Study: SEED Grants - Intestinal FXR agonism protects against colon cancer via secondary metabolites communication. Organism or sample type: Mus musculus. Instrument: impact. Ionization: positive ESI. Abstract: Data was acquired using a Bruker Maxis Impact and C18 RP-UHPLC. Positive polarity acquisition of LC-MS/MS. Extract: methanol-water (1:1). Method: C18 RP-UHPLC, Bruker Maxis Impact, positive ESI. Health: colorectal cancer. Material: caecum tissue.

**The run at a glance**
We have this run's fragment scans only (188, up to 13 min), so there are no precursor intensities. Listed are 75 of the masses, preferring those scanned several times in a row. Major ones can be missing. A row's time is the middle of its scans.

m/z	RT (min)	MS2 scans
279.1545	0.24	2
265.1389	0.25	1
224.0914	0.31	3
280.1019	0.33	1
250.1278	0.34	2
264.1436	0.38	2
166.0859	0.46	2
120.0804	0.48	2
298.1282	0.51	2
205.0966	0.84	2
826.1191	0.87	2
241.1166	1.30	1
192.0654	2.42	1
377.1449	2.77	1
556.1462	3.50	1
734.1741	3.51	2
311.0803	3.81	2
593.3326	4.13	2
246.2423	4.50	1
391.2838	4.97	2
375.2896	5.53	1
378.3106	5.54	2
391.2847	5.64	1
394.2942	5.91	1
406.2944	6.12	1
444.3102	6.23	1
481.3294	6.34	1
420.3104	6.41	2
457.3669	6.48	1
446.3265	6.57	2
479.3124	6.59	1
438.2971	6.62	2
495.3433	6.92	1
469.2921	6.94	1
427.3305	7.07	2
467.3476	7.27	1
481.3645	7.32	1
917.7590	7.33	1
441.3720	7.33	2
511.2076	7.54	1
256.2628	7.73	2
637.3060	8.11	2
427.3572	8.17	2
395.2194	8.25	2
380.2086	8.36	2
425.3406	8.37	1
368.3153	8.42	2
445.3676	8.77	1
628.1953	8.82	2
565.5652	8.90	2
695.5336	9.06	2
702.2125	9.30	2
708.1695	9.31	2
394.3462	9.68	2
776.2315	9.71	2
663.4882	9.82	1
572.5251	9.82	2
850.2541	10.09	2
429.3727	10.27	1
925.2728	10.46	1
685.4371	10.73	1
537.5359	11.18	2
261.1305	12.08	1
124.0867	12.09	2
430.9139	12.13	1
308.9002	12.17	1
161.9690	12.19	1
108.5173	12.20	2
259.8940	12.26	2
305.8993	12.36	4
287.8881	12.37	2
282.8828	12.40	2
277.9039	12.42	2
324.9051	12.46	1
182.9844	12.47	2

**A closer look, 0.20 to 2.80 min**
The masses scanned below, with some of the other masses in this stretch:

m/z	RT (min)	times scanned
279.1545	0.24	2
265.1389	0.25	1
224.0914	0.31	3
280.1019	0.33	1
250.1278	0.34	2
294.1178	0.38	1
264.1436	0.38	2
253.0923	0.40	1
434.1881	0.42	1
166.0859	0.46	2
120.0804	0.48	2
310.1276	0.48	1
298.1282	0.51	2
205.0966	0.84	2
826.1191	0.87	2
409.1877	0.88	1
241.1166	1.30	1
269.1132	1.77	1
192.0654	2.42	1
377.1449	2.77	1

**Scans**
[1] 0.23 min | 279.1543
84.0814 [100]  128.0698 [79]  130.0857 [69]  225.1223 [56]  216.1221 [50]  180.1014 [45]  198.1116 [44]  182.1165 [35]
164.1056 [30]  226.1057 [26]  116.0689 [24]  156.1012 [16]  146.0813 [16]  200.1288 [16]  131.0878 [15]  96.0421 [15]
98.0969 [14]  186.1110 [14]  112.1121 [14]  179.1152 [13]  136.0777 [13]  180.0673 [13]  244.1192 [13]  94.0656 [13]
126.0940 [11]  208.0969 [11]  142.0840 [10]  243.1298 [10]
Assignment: Ion C11H23N2O6+, likely [M+H]+ of C11H22N2O6; structure open. Estimated probability 0.86. Class: Carboxylic acids and derivatives.
Annotated peaks: 226.1057 C11H16NO4+ (2 H2O + NH3 lost); 225.1223 C11H17N2O3+ (3 H2O lost); 216.1221 C10H18NO4+ (CH5NO2 lost); 208.0969 C11H14NO3+; 198.1116 C10H16NO3+; 186.1110 C9H16NO3+ (C2H7NO3 lost); 182.1165 C10H16NO2+; 180.1014 C10H14NO2+; 164.1056 C10H14NO+; 156.1012 C8H14NO2+; 146.0813 C6H12NO3+; 130.0857 C6H12NO2+; 128.0698 C6H10NO2+; 112.1121 C7H14N+; 98.0969 C6H12N+; 94.0656 C6H8N+; 84.0814 C5H10N+
Candidates for C11H22N2O6 [M+H]+, with the chance of each: NC(CCCCNCC(=O)C(O)C(O)CO)C(=O)O: 0.39; NC(CCCCNCC1(O)OCC(O)C1O)C(=O)O: 0.30; none of these: 0.31

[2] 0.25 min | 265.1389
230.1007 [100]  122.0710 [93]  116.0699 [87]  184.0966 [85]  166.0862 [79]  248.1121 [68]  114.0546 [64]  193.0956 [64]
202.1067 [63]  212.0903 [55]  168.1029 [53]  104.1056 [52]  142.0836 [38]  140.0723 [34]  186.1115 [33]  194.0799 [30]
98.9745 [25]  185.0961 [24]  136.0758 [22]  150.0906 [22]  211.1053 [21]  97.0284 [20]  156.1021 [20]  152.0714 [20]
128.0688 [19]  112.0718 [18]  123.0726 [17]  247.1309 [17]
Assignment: Ion formula C10H21N2O6+; adduct and structure open. Estimated probability 0.93.
Annotated peaks: 248.1121 C10H18NO6+ (NH3 lost); 230.1007 C10H16NO5+ (H2O + NH3 lost); 212.0903 C10H14NO4+ (2 H2O + NH3 lost); 202.1067 C9H16NO4+ (CH5NO2 lost); 194.0799 C10H12NO3+; 193.0956 C10H13N2O2+; 186.1115 C9H16NO3+ (CH5NO3 lost); 184.0966 C9H14NO3+; 166.0862 C9H12NO2+; 156.1021 C8H14NO2+; 150.0906 C9H12NO+; 136.0758 C8H10NO+; 116.0699 C5H10NO2+; 114.0546 C5H8NO2+; 104.1056 C5H14NO+; 97.0284 C5H5O2+

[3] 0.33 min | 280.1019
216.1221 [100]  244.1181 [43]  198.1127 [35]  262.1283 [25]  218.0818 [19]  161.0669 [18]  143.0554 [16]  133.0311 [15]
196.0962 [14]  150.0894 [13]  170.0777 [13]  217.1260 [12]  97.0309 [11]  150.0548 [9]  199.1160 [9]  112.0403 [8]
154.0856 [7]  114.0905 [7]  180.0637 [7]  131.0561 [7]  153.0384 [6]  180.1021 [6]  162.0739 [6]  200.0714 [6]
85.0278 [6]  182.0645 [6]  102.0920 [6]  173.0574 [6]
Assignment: Ion formula probably C10H18NO8+. A better scan would help confirm this.

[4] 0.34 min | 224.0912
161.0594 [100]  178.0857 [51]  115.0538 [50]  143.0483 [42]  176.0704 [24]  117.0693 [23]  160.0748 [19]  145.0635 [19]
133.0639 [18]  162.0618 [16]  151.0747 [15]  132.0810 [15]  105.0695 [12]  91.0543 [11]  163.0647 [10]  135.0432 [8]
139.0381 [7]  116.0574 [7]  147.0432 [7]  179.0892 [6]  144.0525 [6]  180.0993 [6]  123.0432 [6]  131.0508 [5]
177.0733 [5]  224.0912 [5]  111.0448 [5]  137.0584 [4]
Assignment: Ion C11H14NO4+, likely [M+H]+ of C11H13NO4; structure open. Estimated probability 0.98.
Annotated peaks: 224.0912 precursor; 178.0857 C10H12NO2+ (CH2O2 lost); 176.0704 C10H10NO2+ (CH4O2 lost); 161.0594 C10H9O2+ (CH5NO2 lost); 160.0748 C10H10NO+ (CH2O2 + H2O lost); 151.0747 C9H11O2+ (C2H3NO2 lost); 147.0432 C9H7O2+ (C2H7NO2 lost); 145.0635 C10H9O+ (CH5NO3 lost); 143.0483 C10H7O+; 139.0381 C7H7O3+ (C4H7NO lost); 137.0584 C8H9O2+ (C3H5NO2 lost); 135.0432 C8H7O2+ (C3H7NO2 lost); 133.0639 C9H9O+ (C2H5NO3 lost); 132.0810 C9H10N+ (C2H4O4 lost); 123.0432 C7H7O2+; 117.0693 C9H9+; 115.0538 C9H7+; 105.0695 C8H9+; 91.0543 C7H7+
Candidates for C11H13NO4 [M+H]+, with the chance of each: CC1(C(=O)O)NCCc2cc(O)c(O)cc21: 0.33; CC1NC(C(=O)O)Cc2cc(O)c(O)cc21: 0.17; none of these: 0.50

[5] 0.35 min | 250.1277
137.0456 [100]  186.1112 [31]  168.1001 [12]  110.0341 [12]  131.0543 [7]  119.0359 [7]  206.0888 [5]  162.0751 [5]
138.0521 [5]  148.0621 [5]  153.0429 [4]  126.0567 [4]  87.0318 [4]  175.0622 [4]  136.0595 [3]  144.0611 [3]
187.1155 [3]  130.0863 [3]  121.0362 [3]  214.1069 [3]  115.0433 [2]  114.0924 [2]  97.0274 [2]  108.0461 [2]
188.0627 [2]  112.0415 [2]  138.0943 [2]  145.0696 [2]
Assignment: Ion formula probably C10H20NO6+.

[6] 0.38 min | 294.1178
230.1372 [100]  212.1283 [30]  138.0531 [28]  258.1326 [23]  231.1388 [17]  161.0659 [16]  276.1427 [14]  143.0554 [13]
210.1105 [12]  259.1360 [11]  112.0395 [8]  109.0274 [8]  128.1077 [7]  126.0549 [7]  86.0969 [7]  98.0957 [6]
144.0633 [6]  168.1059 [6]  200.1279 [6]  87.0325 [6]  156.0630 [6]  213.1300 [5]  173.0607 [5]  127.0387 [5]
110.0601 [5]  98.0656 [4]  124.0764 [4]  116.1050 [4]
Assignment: Ion formula C11H20NO8+; adduct and structure open. A better scan would help confirm this.

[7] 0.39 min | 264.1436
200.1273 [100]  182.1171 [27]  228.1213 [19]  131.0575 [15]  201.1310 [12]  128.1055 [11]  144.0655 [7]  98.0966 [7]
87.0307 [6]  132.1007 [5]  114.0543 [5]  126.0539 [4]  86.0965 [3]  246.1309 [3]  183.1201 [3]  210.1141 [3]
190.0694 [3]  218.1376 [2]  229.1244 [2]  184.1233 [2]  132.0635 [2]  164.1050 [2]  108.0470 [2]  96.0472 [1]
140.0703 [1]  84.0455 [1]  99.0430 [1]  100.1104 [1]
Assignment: Ion C11H22NO6+, likely [M+H]+ of C11H21NO6; structure open. Estimated probability 0.99.
Annotated peaks: 228.1213 C11H18NO4+ (2 H2O lost); 200.1273 C10H18NO3+ (CH2O2 + H2O lost); 182.1171 C10H16NO2+; 144.0655 C6H10NO3+; 132.1007 C6H14NO2+; 126.0539 C6H8NO2+; 114.0543 C5H8NO2+; 98.0966 C6H12N+
Candidates for C11H21NO6 [M+H]+, with the chance of each: CC(C)CC(NCC(=O)C(O)C(O)CO)C(=O)O: 0.19; CC(C)CC(NCC1(O)OCC(O)C1O)C(=O)O (in silico): 0.16; none of these: 0.65

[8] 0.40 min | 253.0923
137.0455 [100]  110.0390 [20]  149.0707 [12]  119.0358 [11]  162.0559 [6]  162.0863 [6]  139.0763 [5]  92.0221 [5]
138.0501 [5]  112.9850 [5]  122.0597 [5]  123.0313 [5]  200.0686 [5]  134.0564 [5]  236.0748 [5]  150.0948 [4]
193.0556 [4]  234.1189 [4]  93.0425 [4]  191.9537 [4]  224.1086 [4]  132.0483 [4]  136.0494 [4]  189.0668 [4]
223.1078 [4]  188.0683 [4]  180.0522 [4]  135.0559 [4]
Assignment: Ion C10H13N4O4+, likely [M+H]+ of C10H12N4O4; structure open. Estimated probability 0.89.
Annotated peaks: 149.0707 C8H9N2O+; 137.0455 C5H5N4O+; 136.0494 C6H6N3O+; 134.0564 C3H8N3O3+; 122.0597 C7H8NO+
Candidates for C10H12N4O4 [M+H]+, with the chance of each: Deoxyinosine, O=c1[nH]cnc2c1ncn2C1CC(O)C(CO)O1: 0.28; O=c1[nH]cnc2c1ncn2C1OC(CO)CC1O: 0.12; O=c1[nH]cnc2c1ncn2C1COC(CO)C1O: 0.07; O=c1[nH]cnc2c1cnn2C1OC(CO)CC1O: 0.03; none of these: 0.50

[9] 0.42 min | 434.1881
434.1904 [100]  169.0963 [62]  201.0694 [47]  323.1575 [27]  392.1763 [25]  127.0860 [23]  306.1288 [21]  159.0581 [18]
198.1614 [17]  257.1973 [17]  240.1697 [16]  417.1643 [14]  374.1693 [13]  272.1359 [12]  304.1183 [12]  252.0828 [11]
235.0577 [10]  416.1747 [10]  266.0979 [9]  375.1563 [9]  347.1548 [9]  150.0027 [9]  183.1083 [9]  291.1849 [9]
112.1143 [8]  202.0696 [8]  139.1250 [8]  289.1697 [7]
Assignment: Losses from the precursor: C2H2O to 392.1763, C6H10O5 to 272.1359.

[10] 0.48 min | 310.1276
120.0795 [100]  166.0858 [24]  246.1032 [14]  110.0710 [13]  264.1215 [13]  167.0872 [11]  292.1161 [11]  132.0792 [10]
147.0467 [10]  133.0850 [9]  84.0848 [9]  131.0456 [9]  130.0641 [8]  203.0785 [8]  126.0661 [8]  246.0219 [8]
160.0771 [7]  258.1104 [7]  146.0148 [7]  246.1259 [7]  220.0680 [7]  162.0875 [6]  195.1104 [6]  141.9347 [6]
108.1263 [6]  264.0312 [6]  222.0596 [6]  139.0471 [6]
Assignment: Ion formula probably C15H20NO6+. Estimated probability 0.80.
Annotated peaks: 292.1161 C15H18NO5+ (H2O lost); 264.1215 C14H18NO4+ (CH2O2 lost); 166.0858 C9H12NO2+; 133.0850 C6H13O3+; 130.0641 C9H8N+; 120.0795 C8H10N+

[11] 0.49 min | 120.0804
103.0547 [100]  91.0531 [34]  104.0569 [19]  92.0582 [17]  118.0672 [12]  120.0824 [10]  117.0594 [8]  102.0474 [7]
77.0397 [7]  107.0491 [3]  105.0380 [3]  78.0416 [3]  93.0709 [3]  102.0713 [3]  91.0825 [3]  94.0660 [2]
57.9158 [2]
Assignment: Ion formula C8H10N+; adduct and structure open. A better scan would help confirm this. Estimated probability 0.98.
Annotated peaks: 103.0547 C8H7+ (NH3 lost); 91.0531 C7H7+ (CH3N lost)

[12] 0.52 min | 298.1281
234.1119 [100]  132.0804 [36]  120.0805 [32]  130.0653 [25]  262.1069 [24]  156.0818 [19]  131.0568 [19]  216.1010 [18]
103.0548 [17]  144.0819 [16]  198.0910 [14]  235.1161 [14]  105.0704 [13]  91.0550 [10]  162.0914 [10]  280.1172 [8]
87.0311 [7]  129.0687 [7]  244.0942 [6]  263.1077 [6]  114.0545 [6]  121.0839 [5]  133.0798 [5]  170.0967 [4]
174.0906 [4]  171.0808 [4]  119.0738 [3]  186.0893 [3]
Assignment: Ion C14H20NO6+, likely [M+H]+ of C14H19NO6; structure open. Estimated probability 0.99.
Annotated peaks: 280.1172 C14H18NO5+ (H2O lost); 262.1069 C14H16NO4+ (2 H2O lost); 234.1119 C13H16NO3+ (CH2O2 + H2O lost); 216.1010 C13H14NO2+; 198.0910 C13H12NO+; 174.0906 C11H12NO+; 171.0808 C12H11O+; 170.0967 C12H12N+; 162.0914 C10H12NO+; 132.0804 C9H10N+; 130.0653 C9H8N+; 129.0687 C10H9+; 120.0805 C8H10N+; 114.0545 C5H8NO2+; 105.0704 C8H9+; 103.0548 C8H7+
Candidates for C14H19NO6 [M+H]+, with the chance of each: O=C(O)C(Cc1ccccc1)NCC1(O)OCC(O)C1O: 0.28; O=CC(NC(Cc1ccccc1)C(=O)O)C(O)C(O)CO (in silico): 0.05; O=C(O)C(Cc1ccccc1)N=CC(O)C(O)C(O)CO (in silico): 0.03; none of these: 0.64

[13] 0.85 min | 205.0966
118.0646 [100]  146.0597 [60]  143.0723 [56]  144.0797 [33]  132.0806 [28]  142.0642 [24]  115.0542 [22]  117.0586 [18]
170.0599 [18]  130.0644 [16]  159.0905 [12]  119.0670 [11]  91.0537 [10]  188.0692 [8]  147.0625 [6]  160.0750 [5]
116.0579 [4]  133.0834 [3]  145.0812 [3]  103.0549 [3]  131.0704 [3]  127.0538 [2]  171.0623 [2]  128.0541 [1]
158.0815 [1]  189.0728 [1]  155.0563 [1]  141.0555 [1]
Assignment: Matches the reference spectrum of Tryptophan. Formula C11H12N2O2, ion [M+H]+, structure NC(Cc1c[nH]c2ccccc12)C(=O)O. Stereochemistry is not determined.
Annotated peaks: 188.0692 C11H10NO2+ (NH3 lost); 170.0599 C11H8NO+ (H2O + NH3 lost); 159.0905 C10H11N2+ tryptophan immonium; 146.0597 C9H8NO+ (C2H5NO lost); 144.0797 C10H10N+ (CH3NO2 lost); 143.0723 C10H9N+•; 142.0642 C10H8N+ (CH5NO2 lost); 132.0806 C9H10N+ (*Cc1c[nH]c2ccccc12); 130.0644 C9H8N+ indolylmethyl (quinolinium); 127.0538 C10H7+ (CH6N2O2 lost); 118.0646 C8H8N+ (*c1c[nH]c2ccccc12); 115.0542 C9H7+ (C2H6N2O2 lost); 91.0537 C7H7+

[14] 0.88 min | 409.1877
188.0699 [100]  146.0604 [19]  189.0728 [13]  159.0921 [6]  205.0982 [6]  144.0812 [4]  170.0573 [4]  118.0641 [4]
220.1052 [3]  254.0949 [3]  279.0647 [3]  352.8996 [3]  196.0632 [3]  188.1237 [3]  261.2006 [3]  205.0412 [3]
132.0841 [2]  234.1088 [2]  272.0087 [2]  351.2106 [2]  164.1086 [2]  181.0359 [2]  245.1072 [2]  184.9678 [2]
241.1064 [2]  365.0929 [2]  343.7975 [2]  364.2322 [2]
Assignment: Ion formula C22H25N4O4+; adduct and structure open. Estimated probability 0.99.
Annotated peaks: 188.0699 C11H10NO2+; 159.0921 C10H11N2+; 146.0604 C9H8NO+; 144.0812 C10H10N+

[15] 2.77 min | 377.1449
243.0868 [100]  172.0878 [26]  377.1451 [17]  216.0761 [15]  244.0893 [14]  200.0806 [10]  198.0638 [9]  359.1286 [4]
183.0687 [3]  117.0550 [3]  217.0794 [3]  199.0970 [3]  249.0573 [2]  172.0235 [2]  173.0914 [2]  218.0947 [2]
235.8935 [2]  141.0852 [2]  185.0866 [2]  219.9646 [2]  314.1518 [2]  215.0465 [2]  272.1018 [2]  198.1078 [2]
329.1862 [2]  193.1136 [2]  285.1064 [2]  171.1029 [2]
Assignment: [M+H]+ of C17H20N4O6: Riboflavin, Cc1cc2nc3c(=O)[nH]c(=O)nc-3n(CC(O)C(O)C(O)CO)c2cc1C. Estimated probability 0.92.
Annotated peaks: 377.1451 precursor; 243.0868 C12H11N4O2+ (*n1c2nc(=O)[nH]c(=O)c-2nc2cc(C)c(C)cc21); 216.0761 C11H10N3O2+; 200.0806 C11H10N3O+; 172.0878 C12H12O+•
Candidates for C17H20N4O6 [M+H]+, with the chance of each: Riboflavin, Cc1cc2nc3c(=O)[nH]c(=O)nc-3n(CC(O)C(O)C(O)CO)c2cc1C: 0.92; none of these: 0.08

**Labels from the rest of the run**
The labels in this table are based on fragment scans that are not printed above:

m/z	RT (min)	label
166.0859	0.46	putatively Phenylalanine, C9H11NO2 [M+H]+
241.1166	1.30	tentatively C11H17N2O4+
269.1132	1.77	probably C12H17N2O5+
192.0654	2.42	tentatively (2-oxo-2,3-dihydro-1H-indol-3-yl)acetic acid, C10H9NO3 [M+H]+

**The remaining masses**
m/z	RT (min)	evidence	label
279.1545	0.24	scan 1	probably C11H22N2O6 [M+H]+
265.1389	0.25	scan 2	C10H21N2O6+
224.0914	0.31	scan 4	probably C11H13NO4 [M+H]+
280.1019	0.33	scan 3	tentatively C10H18NO8+
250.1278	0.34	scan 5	tentatively C10H20NO6+
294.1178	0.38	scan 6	probably C11H20NO8+
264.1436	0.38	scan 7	probably C11H21NO6 [M+H]+
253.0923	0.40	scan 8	probably C10H12N4O4 [M+H]+
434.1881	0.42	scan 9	no label
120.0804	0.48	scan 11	probably C8H10N+
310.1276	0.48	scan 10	tentatively C15H20NO6+
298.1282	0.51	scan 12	probably C14H19NO6 [M+H]+
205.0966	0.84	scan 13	putatively Tryptophan, C11H12N2O2 [M+H]+
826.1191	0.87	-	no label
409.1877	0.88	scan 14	C22H25N4O4+
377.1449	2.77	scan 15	Riboflavin, C17H20N4O6 [M+H]+